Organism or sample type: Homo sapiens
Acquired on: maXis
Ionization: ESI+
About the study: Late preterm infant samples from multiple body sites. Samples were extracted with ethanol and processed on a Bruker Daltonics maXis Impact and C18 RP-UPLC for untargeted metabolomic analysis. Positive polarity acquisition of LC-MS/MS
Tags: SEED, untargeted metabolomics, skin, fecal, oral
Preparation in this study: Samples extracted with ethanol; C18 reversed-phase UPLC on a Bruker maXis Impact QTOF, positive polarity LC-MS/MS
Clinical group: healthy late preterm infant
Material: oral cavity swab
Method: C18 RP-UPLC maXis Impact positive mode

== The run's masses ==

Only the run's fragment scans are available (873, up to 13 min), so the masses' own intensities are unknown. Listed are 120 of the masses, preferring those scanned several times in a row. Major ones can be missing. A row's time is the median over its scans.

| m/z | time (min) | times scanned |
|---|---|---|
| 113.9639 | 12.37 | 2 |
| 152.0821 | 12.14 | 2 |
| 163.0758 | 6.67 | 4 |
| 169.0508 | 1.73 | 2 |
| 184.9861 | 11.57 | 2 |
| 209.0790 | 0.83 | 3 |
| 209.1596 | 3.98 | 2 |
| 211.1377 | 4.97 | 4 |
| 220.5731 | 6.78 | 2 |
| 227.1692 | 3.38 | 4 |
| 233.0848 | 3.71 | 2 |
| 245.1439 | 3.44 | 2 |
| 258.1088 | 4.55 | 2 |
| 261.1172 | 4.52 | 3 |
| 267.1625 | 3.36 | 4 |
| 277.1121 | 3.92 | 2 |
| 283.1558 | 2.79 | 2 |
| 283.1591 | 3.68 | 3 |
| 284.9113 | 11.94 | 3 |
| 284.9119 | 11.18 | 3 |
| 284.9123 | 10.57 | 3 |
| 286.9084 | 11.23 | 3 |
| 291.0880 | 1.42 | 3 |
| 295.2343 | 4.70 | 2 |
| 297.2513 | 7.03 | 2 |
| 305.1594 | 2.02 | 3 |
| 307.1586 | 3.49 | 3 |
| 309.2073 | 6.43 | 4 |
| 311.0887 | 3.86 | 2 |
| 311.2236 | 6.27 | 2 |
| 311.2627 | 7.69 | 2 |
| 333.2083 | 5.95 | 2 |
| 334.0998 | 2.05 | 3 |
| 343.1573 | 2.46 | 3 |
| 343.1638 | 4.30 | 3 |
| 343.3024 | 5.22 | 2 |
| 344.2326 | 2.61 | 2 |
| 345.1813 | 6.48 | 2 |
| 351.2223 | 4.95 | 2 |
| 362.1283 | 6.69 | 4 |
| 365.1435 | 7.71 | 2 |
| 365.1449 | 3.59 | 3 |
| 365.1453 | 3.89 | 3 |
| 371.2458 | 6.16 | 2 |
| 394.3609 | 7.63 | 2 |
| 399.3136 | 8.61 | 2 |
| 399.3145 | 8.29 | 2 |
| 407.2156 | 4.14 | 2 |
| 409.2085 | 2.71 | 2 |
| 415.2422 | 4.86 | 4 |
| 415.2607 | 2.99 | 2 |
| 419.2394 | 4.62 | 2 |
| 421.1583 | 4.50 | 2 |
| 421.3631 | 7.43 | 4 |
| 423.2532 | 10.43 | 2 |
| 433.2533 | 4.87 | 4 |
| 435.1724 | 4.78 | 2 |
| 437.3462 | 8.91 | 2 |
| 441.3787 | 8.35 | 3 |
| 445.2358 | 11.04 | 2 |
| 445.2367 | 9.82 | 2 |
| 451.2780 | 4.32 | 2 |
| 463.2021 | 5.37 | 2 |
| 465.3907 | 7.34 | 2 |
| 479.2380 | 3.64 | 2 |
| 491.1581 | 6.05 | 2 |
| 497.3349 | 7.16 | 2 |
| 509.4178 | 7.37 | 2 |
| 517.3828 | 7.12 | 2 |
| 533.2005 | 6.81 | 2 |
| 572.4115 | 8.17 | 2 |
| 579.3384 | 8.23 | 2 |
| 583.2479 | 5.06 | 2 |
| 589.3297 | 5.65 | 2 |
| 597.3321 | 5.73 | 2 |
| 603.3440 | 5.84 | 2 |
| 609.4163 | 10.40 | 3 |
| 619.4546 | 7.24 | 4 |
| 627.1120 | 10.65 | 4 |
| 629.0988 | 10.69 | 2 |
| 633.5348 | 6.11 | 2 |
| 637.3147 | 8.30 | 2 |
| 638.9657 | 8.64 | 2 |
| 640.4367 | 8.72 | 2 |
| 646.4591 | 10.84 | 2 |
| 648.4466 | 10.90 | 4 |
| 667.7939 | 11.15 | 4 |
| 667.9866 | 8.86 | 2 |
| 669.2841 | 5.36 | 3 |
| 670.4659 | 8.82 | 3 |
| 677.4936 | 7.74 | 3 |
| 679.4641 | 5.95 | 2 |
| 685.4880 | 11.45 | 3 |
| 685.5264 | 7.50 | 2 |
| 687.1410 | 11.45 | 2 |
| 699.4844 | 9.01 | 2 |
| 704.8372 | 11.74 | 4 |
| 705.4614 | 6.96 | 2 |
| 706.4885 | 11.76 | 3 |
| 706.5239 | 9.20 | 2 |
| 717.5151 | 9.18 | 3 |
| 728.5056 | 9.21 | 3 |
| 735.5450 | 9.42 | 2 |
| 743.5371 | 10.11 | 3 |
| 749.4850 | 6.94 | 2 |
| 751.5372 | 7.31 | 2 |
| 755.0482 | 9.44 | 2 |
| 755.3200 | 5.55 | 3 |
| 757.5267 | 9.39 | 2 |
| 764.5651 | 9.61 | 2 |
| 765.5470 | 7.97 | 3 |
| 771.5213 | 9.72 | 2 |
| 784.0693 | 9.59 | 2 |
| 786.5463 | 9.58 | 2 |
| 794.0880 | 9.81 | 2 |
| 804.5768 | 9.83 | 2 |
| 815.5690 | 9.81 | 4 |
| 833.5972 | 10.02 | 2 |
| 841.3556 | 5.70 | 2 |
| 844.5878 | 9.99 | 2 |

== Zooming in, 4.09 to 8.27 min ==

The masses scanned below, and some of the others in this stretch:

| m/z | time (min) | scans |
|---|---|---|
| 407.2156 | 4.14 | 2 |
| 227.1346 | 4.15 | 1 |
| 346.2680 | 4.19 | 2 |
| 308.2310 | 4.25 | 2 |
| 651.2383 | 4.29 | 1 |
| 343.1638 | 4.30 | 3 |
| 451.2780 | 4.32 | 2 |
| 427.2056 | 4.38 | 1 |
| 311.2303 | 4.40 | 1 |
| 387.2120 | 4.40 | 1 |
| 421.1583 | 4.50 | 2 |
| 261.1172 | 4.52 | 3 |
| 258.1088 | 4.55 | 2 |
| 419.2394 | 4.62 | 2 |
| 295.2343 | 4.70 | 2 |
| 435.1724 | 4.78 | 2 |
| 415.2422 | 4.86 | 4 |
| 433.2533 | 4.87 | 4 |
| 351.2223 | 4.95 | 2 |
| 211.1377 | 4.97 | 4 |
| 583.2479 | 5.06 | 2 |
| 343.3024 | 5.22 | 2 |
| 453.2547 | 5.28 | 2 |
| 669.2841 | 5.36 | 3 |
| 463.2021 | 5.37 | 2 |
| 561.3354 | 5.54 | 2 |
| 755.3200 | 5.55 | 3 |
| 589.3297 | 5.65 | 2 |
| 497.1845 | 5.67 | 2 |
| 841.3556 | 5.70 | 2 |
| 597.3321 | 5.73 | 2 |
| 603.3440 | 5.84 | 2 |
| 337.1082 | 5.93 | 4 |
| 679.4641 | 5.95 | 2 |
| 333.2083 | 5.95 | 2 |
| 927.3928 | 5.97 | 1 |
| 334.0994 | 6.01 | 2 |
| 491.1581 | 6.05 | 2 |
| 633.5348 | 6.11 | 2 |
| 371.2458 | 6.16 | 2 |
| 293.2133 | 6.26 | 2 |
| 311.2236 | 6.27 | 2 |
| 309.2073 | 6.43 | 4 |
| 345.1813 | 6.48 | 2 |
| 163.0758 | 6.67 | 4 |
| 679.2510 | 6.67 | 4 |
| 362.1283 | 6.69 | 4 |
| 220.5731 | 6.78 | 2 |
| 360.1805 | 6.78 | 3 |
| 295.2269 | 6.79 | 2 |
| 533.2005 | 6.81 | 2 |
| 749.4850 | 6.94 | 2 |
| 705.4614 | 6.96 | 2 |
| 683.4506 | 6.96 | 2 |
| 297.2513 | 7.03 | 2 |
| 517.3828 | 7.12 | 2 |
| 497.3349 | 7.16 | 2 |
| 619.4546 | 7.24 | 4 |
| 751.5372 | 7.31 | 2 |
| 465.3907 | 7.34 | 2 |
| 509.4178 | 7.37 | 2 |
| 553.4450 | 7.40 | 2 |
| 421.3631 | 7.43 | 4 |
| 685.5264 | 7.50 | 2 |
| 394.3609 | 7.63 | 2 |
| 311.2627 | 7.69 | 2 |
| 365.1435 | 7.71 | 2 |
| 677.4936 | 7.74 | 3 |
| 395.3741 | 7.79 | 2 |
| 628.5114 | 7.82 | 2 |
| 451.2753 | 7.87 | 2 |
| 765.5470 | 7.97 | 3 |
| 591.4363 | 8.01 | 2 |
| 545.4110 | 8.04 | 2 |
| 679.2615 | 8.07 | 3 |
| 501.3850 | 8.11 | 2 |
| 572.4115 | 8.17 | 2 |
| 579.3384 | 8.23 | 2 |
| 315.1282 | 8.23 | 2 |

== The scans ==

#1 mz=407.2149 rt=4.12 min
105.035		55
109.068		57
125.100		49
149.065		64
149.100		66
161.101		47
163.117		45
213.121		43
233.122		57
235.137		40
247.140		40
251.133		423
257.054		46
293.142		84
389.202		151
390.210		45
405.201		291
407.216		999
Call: Mass differences fit H2O to 389.202. Ranked ion formulas (unconfirmed): C22H29F2N2O3+, score 0.86. Top candidate: [M+H]+ of C22H28F2N2O3. Under C22H29F2N2O3+: fragments: 389.202 C22H27F2N2O2+, 213.121 C11H15F2N2+. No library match.

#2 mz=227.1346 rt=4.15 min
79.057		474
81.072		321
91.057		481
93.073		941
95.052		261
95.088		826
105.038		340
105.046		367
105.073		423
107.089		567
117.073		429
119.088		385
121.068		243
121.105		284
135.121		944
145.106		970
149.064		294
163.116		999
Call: No confident formula. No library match.

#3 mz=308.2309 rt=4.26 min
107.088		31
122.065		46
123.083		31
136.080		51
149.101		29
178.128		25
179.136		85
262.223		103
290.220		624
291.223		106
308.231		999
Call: Mass differences fit H2O to 290.220, CH2O2 to 262.223. Ranked ion formulas (unconfirmed): C17H30N3O2+, score 0.32. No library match.

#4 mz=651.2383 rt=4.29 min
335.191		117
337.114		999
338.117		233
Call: Best ion formula, uncertain: C34H36N4NaO8+.

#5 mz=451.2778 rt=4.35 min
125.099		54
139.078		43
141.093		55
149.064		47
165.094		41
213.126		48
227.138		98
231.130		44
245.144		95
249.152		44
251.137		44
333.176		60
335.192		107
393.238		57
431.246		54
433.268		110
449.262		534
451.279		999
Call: Mass differences fit H2O to 433.268. Fragments with one fitting formula: 141.093 C8H13O2+. No confident formula. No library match.

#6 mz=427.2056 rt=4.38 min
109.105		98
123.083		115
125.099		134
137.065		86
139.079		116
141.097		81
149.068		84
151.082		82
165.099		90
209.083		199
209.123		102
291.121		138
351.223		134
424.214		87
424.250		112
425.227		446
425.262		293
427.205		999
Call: Fragments with one fitting formula: 123.083 C8H11O+. No confident formula. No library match.

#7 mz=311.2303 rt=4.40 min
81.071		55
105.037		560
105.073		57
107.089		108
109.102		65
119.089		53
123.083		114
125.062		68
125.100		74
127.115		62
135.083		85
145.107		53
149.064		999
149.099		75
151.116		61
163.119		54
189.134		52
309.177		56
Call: Fragments with one fitting formula: 109.102 C8H13+, 81.071 C6H9+. No confident formula. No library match.

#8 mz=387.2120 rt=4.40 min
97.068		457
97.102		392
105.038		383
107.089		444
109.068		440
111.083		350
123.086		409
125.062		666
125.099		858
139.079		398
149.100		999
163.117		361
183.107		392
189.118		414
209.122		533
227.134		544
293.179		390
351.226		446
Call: Fragments with one fitting formula: 97.102 C7H13+. No confident formula. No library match.

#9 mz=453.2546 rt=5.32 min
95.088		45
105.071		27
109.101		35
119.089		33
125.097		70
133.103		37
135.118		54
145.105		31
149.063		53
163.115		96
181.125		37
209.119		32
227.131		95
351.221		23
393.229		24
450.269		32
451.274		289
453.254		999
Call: Fragments with one fitting formula: 135.118 C10H15+. No confident formula. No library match.

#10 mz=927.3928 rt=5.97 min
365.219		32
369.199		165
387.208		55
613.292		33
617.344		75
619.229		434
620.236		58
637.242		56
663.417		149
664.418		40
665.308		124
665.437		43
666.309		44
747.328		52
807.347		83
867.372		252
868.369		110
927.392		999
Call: Mass differences fit C2H4O2 to 867.372, C6H12O6 to 747.328. No confident formula. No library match.

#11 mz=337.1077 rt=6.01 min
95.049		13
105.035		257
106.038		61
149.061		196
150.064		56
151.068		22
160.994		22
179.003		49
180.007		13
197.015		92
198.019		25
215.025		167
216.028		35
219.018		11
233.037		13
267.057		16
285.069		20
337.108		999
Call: [M+Na]+ of C18H18O5, probably Diethylene glycol dibenzoate, O=C(OCCOCCOC(=O)c1ccccc1)c1ccccc1.

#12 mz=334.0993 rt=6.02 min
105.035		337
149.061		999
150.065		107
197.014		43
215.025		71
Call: No confident formula. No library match.

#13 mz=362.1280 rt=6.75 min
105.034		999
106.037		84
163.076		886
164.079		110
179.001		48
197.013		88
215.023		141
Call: No confident formula. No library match.

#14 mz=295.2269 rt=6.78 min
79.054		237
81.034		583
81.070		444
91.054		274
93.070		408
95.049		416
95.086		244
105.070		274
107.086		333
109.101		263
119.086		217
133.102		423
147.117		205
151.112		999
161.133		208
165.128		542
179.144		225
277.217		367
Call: Probably FA 18:3;O, C18H30O3, as [M+H]+.
Annotated peaks: 277.217 C18H29O2+ (loss of H2O); 179.144 C12H19O+; 165.128 C11H17O+; 161.133 C12H17+; 151.112 C10H15O+; 147.117 C11H15+; 133.102 C10H13+; 119.086 C9H11+; 109.101 C8H13+; 107.086 C8H11+; 105.070 C8H9+; 95.086 C7H11+; 95.049 C6H7O+; 93.070 C7H9+; 91.054 C7H7+; 81.070 C6H9+; 81.034 C5H5O+; 79.054 C6H7+

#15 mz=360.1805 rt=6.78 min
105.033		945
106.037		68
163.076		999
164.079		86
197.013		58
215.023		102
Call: Tentatively Di(propylene glycol) dibenzoate, CC(COCC(C)OC(=O)c1ccccc1)OC(=O)c1ccccc1 (C20H22O5, [M+NH4]+). Class: Benzene and substituted derivatives.
Annotated peaks: 163.076 C10H11O2+; 105.033 C7H5O+
Ranked candidates for C20H22O5 [M+NH4]+: Di(propylene glycol) dibenzoate, CC(COCC(C)OC(=O)c1ccccc1)OC(=O)c1ccccc1, p=0.62; 2-(2-benzoyloxypropoxy)propyl benzoate, CC(COC(=O)c1ccccc1)OCC(C)OC(=O)c1ccccc1, p=0.14; 2-(1-benzoyloxypropan-2-yloxy)propyl benzoate, CC(COC(=O)c1ccccc1)OC(C)COC(=O)c1ccccc1, p=0.06; 3-(3-benzoyloxypropoxy)propyl benzoate, O=C(OCCCOCCCOC(=O)c1ccccc1)c1ccccc1, p=0.04; something else, p=0.14

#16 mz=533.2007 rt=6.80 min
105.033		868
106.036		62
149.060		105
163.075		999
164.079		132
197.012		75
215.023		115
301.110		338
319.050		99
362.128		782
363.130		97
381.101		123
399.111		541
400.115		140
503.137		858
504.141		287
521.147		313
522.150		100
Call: Best ion formula, uncertain: C26H26FN8O4+. The call may need more than this one scan.
Ranked candidates for C26H25FN8O4 [M+H]+: C#CCN(Cc1cc2c(=O)[nH]c(C)nc2cc1C)c1ccc(C(=O)NC(CCc2nn[nH]n2)C(=O)O)c(F)c1, p=0.50; something else, p=0.50

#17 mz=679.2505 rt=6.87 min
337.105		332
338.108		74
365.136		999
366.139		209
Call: Ranked ion formulas (unconfirmed): C33H44O13P+, score 0.13. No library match.

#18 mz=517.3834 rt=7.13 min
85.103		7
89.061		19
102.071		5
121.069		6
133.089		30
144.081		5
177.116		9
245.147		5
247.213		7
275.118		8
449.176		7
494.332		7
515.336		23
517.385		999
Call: Fragments with one fitting formula: 89.061 C4H9O2+, 85.103 C6H13+. No confident formula. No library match.

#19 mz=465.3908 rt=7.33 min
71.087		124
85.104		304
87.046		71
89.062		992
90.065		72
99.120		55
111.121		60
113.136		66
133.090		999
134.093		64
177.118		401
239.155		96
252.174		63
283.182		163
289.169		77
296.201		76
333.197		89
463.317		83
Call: Fragments with one fitting formula: 87.046 C4H7O2+, 71.087 C5H11+. No confident formula. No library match.

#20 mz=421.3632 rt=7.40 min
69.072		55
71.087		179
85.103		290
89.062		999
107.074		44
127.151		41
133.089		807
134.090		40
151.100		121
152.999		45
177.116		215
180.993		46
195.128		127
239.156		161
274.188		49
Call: Fragments with one fitting formula: 85.103 C6H13+, 71.087 C5H11+. No confident formula. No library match.

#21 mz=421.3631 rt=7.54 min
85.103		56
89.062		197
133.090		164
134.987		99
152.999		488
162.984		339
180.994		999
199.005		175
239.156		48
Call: Fragments with one fitting formula: 89.062 C4H9O2+, 85.103 C6H13+. No confident formula. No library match.

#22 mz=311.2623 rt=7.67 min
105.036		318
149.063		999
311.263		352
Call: Best ion formula, uncertain: C19H35O3+. Another ion of the same compound would help confirm this. Some main peaks are unassigned, so the spectrum may be mixed.

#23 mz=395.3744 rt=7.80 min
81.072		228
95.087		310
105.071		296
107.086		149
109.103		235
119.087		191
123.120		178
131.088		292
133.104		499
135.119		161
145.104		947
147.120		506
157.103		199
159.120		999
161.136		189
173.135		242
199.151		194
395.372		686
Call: Fragments with one fitting formula: 135.119 C10H15+, 109.103 C8H13+, 107.086 C8H11+, 95.087 C7H11+, 81.072 C6H9+. No confident formula. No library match.

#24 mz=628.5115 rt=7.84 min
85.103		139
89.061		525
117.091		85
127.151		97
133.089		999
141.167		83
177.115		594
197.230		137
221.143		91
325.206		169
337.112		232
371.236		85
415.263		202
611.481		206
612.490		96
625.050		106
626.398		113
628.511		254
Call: Mass differences fit NH3 to 611.481. Fragments with one fitting formula: 89.061 C4H9O2+, 85.103 C6H13+. No confident formula. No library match.

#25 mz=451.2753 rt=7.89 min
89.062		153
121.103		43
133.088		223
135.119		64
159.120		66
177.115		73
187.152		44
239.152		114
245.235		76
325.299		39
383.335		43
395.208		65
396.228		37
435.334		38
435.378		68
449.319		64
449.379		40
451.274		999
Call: Fragments with one fitting formula: 135.119 C10H15+, 121.103 C9H13+, 89.062 C4H9O2+. No confident formula. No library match.

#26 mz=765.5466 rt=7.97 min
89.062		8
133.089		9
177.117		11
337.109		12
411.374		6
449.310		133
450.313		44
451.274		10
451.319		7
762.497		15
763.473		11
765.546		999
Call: Best ion formula, uncertain: C42H79NaO8P+. Another ion of the same compound would help confirm this.

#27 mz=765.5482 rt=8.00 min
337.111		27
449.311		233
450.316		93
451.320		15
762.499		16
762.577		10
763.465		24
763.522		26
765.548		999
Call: Best ion formula, uncertain: C42H79NaO8P+. Another ion of the same compound would help confirm this.

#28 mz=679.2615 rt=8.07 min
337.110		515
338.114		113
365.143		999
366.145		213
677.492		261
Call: Ranked ion formulas (unconfirmed): C33H43O15+, score 0.33. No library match.

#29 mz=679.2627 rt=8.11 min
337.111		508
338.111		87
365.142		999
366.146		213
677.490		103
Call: Ranked ion formulas (unconfirmed): C33H43O15+, score 0.21. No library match.

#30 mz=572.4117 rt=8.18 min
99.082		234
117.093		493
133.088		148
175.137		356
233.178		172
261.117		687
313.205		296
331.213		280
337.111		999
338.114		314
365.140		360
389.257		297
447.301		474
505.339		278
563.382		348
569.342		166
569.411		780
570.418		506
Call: Best ion formula, uncertain: C31H58NO8+. The call may need more than this one scan.

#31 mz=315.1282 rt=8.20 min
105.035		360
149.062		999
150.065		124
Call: Ranked ion formulas (unconfirmed): C16H19N4OS+, score 0.27. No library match.

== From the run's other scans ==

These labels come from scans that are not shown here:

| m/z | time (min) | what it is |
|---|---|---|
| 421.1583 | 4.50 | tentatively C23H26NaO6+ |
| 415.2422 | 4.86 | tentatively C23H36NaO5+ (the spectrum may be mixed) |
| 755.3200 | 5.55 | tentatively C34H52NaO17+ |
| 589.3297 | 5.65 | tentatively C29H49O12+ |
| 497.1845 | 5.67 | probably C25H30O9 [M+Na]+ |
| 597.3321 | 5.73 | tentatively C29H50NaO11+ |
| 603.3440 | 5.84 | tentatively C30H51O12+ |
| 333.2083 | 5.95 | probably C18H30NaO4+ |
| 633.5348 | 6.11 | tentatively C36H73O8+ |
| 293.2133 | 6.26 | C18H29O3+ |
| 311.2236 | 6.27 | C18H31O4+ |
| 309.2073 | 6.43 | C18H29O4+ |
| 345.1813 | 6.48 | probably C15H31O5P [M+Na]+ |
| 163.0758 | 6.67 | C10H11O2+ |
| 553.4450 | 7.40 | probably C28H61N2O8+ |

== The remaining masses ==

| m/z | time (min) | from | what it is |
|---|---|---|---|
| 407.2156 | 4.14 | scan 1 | unknown |
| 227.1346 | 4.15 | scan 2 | unknown |
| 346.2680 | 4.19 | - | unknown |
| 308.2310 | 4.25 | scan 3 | unknown |
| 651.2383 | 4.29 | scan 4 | tentatively C34H36N4NaO8+ |
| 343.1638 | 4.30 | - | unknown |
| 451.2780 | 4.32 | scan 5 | unknown |
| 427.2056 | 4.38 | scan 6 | unknown |
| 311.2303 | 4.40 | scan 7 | unknown |
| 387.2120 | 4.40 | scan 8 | unknown |
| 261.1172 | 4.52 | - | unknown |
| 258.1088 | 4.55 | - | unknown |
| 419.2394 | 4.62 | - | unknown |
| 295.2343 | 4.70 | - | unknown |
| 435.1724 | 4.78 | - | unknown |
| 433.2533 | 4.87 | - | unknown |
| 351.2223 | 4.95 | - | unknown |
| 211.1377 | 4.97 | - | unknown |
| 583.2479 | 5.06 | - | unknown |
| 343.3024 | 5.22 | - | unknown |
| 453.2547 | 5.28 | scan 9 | unknown |
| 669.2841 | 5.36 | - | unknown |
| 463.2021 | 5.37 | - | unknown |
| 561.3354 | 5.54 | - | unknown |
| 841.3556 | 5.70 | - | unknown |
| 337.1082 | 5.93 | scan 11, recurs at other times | likely Diethylene glycol dibenzoate, C18H18O5 [M+Na]+, usually a lab contaminant (perhaps background, or a peak's tail) |
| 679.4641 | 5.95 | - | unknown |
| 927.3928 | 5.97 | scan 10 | unknown |
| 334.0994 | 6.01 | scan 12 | unknown |
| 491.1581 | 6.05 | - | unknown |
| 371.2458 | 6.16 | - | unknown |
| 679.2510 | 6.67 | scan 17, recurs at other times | unknown (perhaps background, or a peak's tail) |
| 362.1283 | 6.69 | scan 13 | unknown |
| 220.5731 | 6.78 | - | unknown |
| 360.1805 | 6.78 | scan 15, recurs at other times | tentatively Di(propylene glycol) dibenzoate, C20H22O5 [M+NH4]+, usually a lab contaminant (perhaps background, or a peak's tail) |
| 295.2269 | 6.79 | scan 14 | likely FA 18:3;O, C18H30O3 [M+H]+ |
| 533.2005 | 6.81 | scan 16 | tentatively C26H26FN8O4+ |
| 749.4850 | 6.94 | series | likely a PEG-type polymer or detergent, one of a series 44.026 Da apart in neutral mass |
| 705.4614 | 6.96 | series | likely a PEG-type polymer or detergent, one of a series 44.026 Da apart in neutral mass |
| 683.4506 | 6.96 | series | likely a PEG-type polymer or detergent, one of a series 44.026 Da apart in neutral mass |
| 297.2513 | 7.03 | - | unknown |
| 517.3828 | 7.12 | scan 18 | unknown |
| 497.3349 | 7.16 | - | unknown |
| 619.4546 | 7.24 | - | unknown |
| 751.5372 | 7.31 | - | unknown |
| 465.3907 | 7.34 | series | likely a PEG-type polymer or detergent, one of a series 44.026 Da apart in neutral mass |
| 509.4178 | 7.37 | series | likely a PEG-type polymer or detergent, one of a series 44.026 Da apart in neutral mass |
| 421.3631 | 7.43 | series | likely a PEG-type polymer or detergent, one of a series 44.026 Da apart in neutral mass |
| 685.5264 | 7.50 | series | likely a PEG-type polymer or detergent, one of a series 44.026 Da apart in neutral mass |
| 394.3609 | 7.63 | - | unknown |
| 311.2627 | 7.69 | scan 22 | tentatively C19H35O3+ (the spectrum may be mixed) |
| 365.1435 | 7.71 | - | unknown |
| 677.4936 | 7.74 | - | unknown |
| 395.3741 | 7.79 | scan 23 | unknown |
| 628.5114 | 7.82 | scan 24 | unknown |
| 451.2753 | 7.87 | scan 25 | unknown |
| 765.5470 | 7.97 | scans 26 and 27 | tentatively C42H79NaO8P+ |
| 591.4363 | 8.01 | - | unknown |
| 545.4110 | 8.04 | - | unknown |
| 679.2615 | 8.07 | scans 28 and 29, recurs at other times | unknown (perhaps background, or a peak's tail) |
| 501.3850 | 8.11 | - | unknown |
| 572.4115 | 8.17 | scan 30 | tentatively C31H58NO8+ |
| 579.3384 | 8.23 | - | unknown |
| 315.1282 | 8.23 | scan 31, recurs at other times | unknown (perhaps background, or a peak's tail) |